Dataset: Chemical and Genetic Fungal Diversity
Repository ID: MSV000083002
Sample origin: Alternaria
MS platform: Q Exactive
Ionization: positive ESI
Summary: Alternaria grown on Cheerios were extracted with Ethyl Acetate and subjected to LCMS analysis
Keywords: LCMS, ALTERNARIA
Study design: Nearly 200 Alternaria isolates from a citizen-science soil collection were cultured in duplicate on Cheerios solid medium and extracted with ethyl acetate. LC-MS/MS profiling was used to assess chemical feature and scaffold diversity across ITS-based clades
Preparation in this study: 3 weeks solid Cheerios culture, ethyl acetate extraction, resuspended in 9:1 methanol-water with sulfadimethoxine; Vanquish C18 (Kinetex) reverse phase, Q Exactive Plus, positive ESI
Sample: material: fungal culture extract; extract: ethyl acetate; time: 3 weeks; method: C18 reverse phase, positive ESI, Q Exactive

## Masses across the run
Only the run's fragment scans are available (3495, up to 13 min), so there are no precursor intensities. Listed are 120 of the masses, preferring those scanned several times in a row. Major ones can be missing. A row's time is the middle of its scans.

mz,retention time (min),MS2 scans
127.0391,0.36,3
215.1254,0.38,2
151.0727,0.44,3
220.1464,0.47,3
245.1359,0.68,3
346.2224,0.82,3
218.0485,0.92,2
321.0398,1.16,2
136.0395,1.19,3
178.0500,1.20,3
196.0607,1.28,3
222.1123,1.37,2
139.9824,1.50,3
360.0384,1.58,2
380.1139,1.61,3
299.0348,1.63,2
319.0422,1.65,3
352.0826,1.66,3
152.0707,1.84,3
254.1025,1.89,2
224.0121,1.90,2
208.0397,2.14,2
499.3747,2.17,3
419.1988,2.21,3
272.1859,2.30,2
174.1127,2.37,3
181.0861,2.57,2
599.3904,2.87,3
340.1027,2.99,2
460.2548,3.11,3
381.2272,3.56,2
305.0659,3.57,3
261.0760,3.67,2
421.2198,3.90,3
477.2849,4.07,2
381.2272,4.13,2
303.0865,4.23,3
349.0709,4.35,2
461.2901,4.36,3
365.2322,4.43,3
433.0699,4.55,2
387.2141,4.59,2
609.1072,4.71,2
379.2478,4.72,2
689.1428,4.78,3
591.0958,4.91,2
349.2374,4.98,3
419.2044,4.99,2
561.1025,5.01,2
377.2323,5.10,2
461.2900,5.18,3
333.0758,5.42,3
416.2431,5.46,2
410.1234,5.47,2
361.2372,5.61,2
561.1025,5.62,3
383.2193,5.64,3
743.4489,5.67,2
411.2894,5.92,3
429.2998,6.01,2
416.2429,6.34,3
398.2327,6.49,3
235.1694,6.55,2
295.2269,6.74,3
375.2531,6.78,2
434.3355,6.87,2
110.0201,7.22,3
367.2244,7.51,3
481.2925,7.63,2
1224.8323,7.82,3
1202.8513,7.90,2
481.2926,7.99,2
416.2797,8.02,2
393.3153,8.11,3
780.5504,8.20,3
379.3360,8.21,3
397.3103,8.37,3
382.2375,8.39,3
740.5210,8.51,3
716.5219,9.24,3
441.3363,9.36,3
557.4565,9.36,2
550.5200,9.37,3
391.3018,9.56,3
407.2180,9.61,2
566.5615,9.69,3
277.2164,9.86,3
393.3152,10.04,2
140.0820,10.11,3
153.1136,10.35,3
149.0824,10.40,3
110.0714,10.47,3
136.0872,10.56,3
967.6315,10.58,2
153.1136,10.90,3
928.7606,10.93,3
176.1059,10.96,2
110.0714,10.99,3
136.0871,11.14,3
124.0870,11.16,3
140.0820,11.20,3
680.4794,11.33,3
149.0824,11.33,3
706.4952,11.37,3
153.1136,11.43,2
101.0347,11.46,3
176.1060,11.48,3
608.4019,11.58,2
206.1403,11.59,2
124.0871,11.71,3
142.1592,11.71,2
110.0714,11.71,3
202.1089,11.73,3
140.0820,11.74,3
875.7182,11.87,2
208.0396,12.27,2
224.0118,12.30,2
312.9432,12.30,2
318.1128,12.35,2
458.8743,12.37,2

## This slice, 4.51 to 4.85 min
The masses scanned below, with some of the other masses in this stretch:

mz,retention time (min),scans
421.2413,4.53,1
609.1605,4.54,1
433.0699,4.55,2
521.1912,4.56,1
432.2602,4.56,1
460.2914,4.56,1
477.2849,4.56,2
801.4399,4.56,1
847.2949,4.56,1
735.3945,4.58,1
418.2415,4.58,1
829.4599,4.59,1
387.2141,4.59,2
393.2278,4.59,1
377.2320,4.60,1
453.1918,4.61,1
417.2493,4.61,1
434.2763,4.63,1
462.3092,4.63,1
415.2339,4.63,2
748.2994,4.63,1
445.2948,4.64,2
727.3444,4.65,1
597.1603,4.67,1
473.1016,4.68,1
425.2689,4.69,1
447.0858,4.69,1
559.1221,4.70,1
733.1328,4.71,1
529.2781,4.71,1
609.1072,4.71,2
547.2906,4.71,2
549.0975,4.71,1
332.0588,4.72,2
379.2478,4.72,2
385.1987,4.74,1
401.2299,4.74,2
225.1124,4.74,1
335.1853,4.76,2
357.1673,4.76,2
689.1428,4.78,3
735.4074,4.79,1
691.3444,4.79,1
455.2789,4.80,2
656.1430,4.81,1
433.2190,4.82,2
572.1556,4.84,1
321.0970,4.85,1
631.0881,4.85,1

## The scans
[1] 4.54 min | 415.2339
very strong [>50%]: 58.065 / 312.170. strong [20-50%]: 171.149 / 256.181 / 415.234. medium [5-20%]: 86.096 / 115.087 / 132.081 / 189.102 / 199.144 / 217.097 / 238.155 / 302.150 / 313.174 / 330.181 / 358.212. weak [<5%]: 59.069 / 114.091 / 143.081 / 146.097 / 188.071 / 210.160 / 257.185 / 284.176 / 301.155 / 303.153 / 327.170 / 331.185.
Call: Tentoxin, C22H30N4O4, [M+H]+, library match (level 2). SMILES CC(C)CC1NC(=O)C(C)N(C)C(=O)CNC(=O)C(=Cc2ccccc2)N(C)C1=O A positional isomer or stereoisomer could give the same spectrum.

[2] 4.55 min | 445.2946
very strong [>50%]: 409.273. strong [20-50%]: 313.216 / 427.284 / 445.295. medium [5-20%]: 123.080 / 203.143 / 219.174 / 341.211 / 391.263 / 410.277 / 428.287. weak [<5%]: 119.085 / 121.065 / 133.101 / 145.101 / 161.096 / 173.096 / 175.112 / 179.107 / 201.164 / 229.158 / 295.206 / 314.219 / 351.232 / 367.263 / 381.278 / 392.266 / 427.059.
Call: Composition C27H41O5+; not identified further.

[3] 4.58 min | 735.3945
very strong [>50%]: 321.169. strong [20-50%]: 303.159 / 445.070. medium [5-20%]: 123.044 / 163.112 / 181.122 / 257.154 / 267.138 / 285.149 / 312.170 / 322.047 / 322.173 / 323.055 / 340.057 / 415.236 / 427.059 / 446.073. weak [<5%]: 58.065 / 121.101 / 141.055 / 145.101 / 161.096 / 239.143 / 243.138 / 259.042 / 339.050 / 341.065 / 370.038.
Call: Low-mass fragments fit 163.112 C11H15O+, 123.044 C7H7O2+. No confident formula. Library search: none.

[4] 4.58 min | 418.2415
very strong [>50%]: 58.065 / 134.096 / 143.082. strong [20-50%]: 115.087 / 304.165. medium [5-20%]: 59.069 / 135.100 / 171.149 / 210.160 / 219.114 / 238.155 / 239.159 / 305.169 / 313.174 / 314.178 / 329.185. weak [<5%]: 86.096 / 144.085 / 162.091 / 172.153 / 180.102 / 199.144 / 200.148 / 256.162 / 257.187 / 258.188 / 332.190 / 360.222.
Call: Low-mass fragments fit 171.149 C9H19N2O+, 143.082 C6H11N2O2+, 134.096 C9H12N+, 115.087 C5H11N2O+, 58.065 C3H8N+. No confident formula. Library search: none.

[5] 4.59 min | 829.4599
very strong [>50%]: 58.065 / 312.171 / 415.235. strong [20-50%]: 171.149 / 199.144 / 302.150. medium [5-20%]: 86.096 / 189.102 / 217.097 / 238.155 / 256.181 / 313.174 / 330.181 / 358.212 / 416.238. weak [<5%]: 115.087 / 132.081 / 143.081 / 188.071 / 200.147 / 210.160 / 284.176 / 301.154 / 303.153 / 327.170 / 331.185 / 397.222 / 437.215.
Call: Tentative composition C44H61N8O8+.

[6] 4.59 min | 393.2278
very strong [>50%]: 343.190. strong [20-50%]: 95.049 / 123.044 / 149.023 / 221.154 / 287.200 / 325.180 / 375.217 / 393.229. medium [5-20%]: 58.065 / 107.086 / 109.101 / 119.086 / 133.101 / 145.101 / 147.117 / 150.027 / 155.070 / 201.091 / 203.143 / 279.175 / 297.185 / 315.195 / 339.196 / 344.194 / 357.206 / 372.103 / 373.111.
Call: Composition C22H33O6+; not identified further. Class: Prenol lipids.

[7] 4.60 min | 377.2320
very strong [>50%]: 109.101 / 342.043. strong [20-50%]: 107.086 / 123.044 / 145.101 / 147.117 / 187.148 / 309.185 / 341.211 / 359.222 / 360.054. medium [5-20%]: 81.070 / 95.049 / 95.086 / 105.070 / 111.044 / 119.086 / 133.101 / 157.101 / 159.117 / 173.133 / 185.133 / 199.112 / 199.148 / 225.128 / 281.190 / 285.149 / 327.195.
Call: Losses from the precursor: H2O to 359.222, 2 H2O to 341.211. C22H33O5+; most likely C22H32O5 as [M+H]+. No structure assigned. Class: Prenol lipids.

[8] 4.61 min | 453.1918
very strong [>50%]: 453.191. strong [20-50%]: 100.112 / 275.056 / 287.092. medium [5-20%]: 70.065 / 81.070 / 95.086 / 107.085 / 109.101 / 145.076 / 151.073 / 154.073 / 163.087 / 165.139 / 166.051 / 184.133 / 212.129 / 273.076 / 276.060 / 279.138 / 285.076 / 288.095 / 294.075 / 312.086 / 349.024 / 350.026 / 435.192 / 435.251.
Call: Low-mass fragments fit 145.076 C9H9N2+, 100.112 C6H14N+, 95.086 C7H11+, 81.070 C6H9+, 70.065 C4H8N+. Often a marker: 70.065 (proline immonium); isomers are possible. No confident formula. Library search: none.

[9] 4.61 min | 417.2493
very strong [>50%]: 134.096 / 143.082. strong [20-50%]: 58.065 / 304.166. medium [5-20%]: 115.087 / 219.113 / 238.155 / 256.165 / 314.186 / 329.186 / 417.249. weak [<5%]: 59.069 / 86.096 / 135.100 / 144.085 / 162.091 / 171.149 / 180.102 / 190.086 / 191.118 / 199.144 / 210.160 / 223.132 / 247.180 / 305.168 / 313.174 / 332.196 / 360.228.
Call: C22H33N4O4+; most likely C22H32N4O4 as [M+H]+. No structure assigned.
Candidates for C22H32N4O4 [M+H]+, with the chance of each: CC(C)CC1N=C(O)C(C)N(C)C(=O)CN=C(O)C(Cc2ccccc2)N(C)C1=O, p=0.14; CC(C)CC1NC(=O)C(Cc2ccccc2)N(C)C(=O)CNC(=O)C(C)N(C)C1=O (in silico), p=0.03; other, p=0.83

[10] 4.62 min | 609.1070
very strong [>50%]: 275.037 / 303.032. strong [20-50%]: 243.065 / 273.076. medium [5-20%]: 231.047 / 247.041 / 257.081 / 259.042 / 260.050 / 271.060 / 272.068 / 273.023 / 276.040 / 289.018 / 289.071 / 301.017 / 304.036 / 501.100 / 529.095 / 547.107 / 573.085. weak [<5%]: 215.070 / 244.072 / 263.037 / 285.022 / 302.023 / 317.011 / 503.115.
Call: Losses from the precursor: 2 H2O to 573.085. Tentative composition C30H25O12S+. A better scan would help confirm this.

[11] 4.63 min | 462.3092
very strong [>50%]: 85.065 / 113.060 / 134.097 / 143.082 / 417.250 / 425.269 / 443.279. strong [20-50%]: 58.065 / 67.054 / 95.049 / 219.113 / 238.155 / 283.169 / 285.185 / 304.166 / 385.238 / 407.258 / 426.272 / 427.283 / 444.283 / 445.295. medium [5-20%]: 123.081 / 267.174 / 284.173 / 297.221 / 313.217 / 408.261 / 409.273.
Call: Low-mass fragments fit 143.082 C6H11N2O2+, 134.097 C9H12N+, 113.060 C6H9O2+, 85.065 C5H9O+, 58.065 C3H8N+. No confident formula. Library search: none.

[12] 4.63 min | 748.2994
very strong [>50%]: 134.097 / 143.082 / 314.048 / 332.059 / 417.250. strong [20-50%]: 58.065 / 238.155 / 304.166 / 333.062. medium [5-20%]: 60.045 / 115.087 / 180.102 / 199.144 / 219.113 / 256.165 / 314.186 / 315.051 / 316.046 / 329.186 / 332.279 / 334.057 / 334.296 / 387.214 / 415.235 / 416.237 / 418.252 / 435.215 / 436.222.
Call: Low-mass fragments fit 143.082 C6H11N2O2+, 134.097 C9H12N+, 115.087 C5H11N2O+, 60.045 C2H6NO+, 58.065 C3H8N+. Candidate ion formulas, none certain: C44H43N3NaO7+, score 0.09. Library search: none.

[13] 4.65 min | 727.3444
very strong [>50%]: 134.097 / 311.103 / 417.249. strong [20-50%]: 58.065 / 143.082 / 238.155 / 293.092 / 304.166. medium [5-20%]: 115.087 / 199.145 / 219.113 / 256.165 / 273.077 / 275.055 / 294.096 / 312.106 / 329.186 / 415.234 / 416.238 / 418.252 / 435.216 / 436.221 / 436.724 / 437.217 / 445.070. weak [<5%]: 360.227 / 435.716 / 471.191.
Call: Low-mass fragments fit 143.082 C6H11N2O2+, 134.097 C9H12N+, 115.087 C5H11N2O+, 58.065 C3H8N+. No confident formula. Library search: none.

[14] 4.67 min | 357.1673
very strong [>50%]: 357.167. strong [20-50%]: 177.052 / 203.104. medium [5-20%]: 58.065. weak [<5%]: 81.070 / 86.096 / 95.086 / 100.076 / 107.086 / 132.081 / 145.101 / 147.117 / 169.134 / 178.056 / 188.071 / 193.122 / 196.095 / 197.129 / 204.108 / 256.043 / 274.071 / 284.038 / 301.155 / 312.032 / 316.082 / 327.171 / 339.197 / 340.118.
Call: C19H26NaO5+; most likely C19H26O5 as [M+Na]+. No structure assigned. A better scan would help confirm this.

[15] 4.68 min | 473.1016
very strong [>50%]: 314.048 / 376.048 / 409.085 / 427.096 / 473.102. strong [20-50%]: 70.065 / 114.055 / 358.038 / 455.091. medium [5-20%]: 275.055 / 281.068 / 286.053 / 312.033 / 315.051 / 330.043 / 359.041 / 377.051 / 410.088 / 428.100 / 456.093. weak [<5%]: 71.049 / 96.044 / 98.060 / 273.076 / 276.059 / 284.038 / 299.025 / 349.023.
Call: Losses from the precursor: H2O to 455.091, CH2O2 to 427.096, CH2O2 + H2O to 409.085. C22H21N2O8S+; most likely C22H20N2O8S as [M+H]+. No structure assigned.

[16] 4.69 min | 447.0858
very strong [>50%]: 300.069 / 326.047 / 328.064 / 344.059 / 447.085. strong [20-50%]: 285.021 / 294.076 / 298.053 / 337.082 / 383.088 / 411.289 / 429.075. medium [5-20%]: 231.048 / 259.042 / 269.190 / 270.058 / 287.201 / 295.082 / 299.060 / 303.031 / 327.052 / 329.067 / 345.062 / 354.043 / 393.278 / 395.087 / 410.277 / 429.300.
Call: Losses from the precursor: H2O to 429.075. C20H19N2O8S+; most likely C20H18N2O8S as [M+H]+. No structure assigned.

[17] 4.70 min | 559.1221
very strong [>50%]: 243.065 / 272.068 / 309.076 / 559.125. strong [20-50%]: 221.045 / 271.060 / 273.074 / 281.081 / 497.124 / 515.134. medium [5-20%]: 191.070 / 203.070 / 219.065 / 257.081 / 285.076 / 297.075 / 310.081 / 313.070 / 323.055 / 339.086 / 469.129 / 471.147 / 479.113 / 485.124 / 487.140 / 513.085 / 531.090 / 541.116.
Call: Losses from the precursor: C2H4 to 531.090. C30H23O11+; most likely C30H22O11 as [M+H]+. No structure assigned.

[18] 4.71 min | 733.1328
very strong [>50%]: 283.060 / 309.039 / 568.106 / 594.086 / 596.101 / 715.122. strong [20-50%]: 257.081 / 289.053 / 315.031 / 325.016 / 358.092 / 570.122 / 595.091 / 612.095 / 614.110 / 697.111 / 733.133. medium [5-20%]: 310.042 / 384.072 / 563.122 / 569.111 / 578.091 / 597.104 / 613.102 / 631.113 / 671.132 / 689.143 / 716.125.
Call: Losses from the precursor: H2O to 715.122, 2 H2O to 697.111, CO2 to 689.143. No confident formula. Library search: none.

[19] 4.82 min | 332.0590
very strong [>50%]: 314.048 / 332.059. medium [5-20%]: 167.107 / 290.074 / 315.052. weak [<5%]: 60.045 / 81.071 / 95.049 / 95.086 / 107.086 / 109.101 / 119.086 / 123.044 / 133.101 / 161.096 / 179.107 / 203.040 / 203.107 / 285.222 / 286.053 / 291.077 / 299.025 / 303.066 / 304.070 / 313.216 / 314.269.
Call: Losses from the precursor: H2O to 314.048. Tentative composition C16H14NO5S+.
Candidates for C16H13NO5S [M+H]+, with the chance of each: Altenusinoide B, COc1cc(O)c(C(=O)O)c(-c2cc(O)c3ncsc3c2C)c1, p=0.16; Altenusinoide A, COc1cc(O)c(C(=O)O)c(-c2c(C)cc(O)c3ncsc23)c1, p=0.10; other, p=0.74

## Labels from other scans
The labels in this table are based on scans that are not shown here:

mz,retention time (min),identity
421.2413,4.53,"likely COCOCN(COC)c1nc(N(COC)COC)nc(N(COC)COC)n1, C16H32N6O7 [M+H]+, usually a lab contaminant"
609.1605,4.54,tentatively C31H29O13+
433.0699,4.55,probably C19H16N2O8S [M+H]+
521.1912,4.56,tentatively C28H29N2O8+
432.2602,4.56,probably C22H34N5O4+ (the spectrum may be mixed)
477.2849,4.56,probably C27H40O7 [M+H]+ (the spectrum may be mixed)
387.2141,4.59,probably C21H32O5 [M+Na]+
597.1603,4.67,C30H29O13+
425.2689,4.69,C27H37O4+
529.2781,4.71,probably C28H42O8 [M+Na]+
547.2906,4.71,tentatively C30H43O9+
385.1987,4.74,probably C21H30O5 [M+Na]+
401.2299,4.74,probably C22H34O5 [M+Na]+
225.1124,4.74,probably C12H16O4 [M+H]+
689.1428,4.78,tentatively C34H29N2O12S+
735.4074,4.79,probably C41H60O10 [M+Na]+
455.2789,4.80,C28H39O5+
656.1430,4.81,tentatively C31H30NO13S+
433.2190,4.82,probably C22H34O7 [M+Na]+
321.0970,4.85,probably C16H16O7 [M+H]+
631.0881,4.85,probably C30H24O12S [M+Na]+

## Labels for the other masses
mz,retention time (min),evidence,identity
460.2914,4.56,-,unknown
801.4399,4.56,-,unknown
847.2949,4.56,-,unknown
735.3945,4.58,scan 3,unknown
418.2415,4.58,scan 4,unknown
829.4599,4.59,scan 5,tentatively C44H61N8O8+
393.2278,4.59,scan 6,C22H33O6+
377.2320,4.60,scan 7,probably C22H32O5 [M+H]+
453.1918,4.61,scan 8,unknown
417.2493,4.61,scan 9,probably C22H32N4O4 [M+H]+
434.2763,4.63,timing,probably [M+NH4]+ of the molecule that gives 417.2493 (C22H32N4O4)
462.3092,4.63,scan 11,unknown
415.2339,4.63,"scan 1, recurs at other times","putatively Tentoxin or an isomer, C22H30N4O4 [M+H]+ (perhaps background, or a peak's tail)"
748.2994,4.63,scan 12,unknown
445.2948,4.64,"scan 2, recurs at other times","C27H41O5+ (perhaps background, or a peak's tail)"
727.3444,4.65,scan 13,unknown
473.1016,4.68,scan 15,probably C22H20N2O8S [M+H]+
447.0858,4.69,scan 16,probably C20H18N2O8S [M+H]+
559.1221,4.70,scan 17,probably C30H22O11 [M+H]+
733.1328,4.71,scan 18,unknown
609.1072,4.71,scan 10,tentatively C30H25O12S+
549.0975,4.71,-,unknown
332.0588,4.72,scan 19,tentatively C16H14NO5S+
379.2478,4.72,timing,probably [M+H]+ of the molecule that gives 401.2299 (C22H34O5)
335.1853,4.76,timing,probably [M+H]+ of the molecule that gives 357.1673 (C19H26O5)
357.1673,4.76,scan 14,probably C19H26O5 [M+Na]+
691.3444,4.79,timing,probably [2M+Na]+ of the molecule that gives 357.1673 (C19H26O5)
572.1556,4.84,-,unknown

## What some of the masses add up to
- At 4.61 min, 2 masses probably come from one molecule, C22H32N4O4: 417.2493 [M+H]+ and 434.2763 [M+NH4]+.
- At 4.74 min, 2 masses probably come from one molecule, C22H34O5: 401.2299 [M+Na]+ and 379.2478 [M+H]+.
- At 4.76 min, 3 masses probably come from one molecule, C19H26O5: 357.1673 [M+Na]+, 335.1853 [M+H]+ and 691.3444 [2M+Na]+.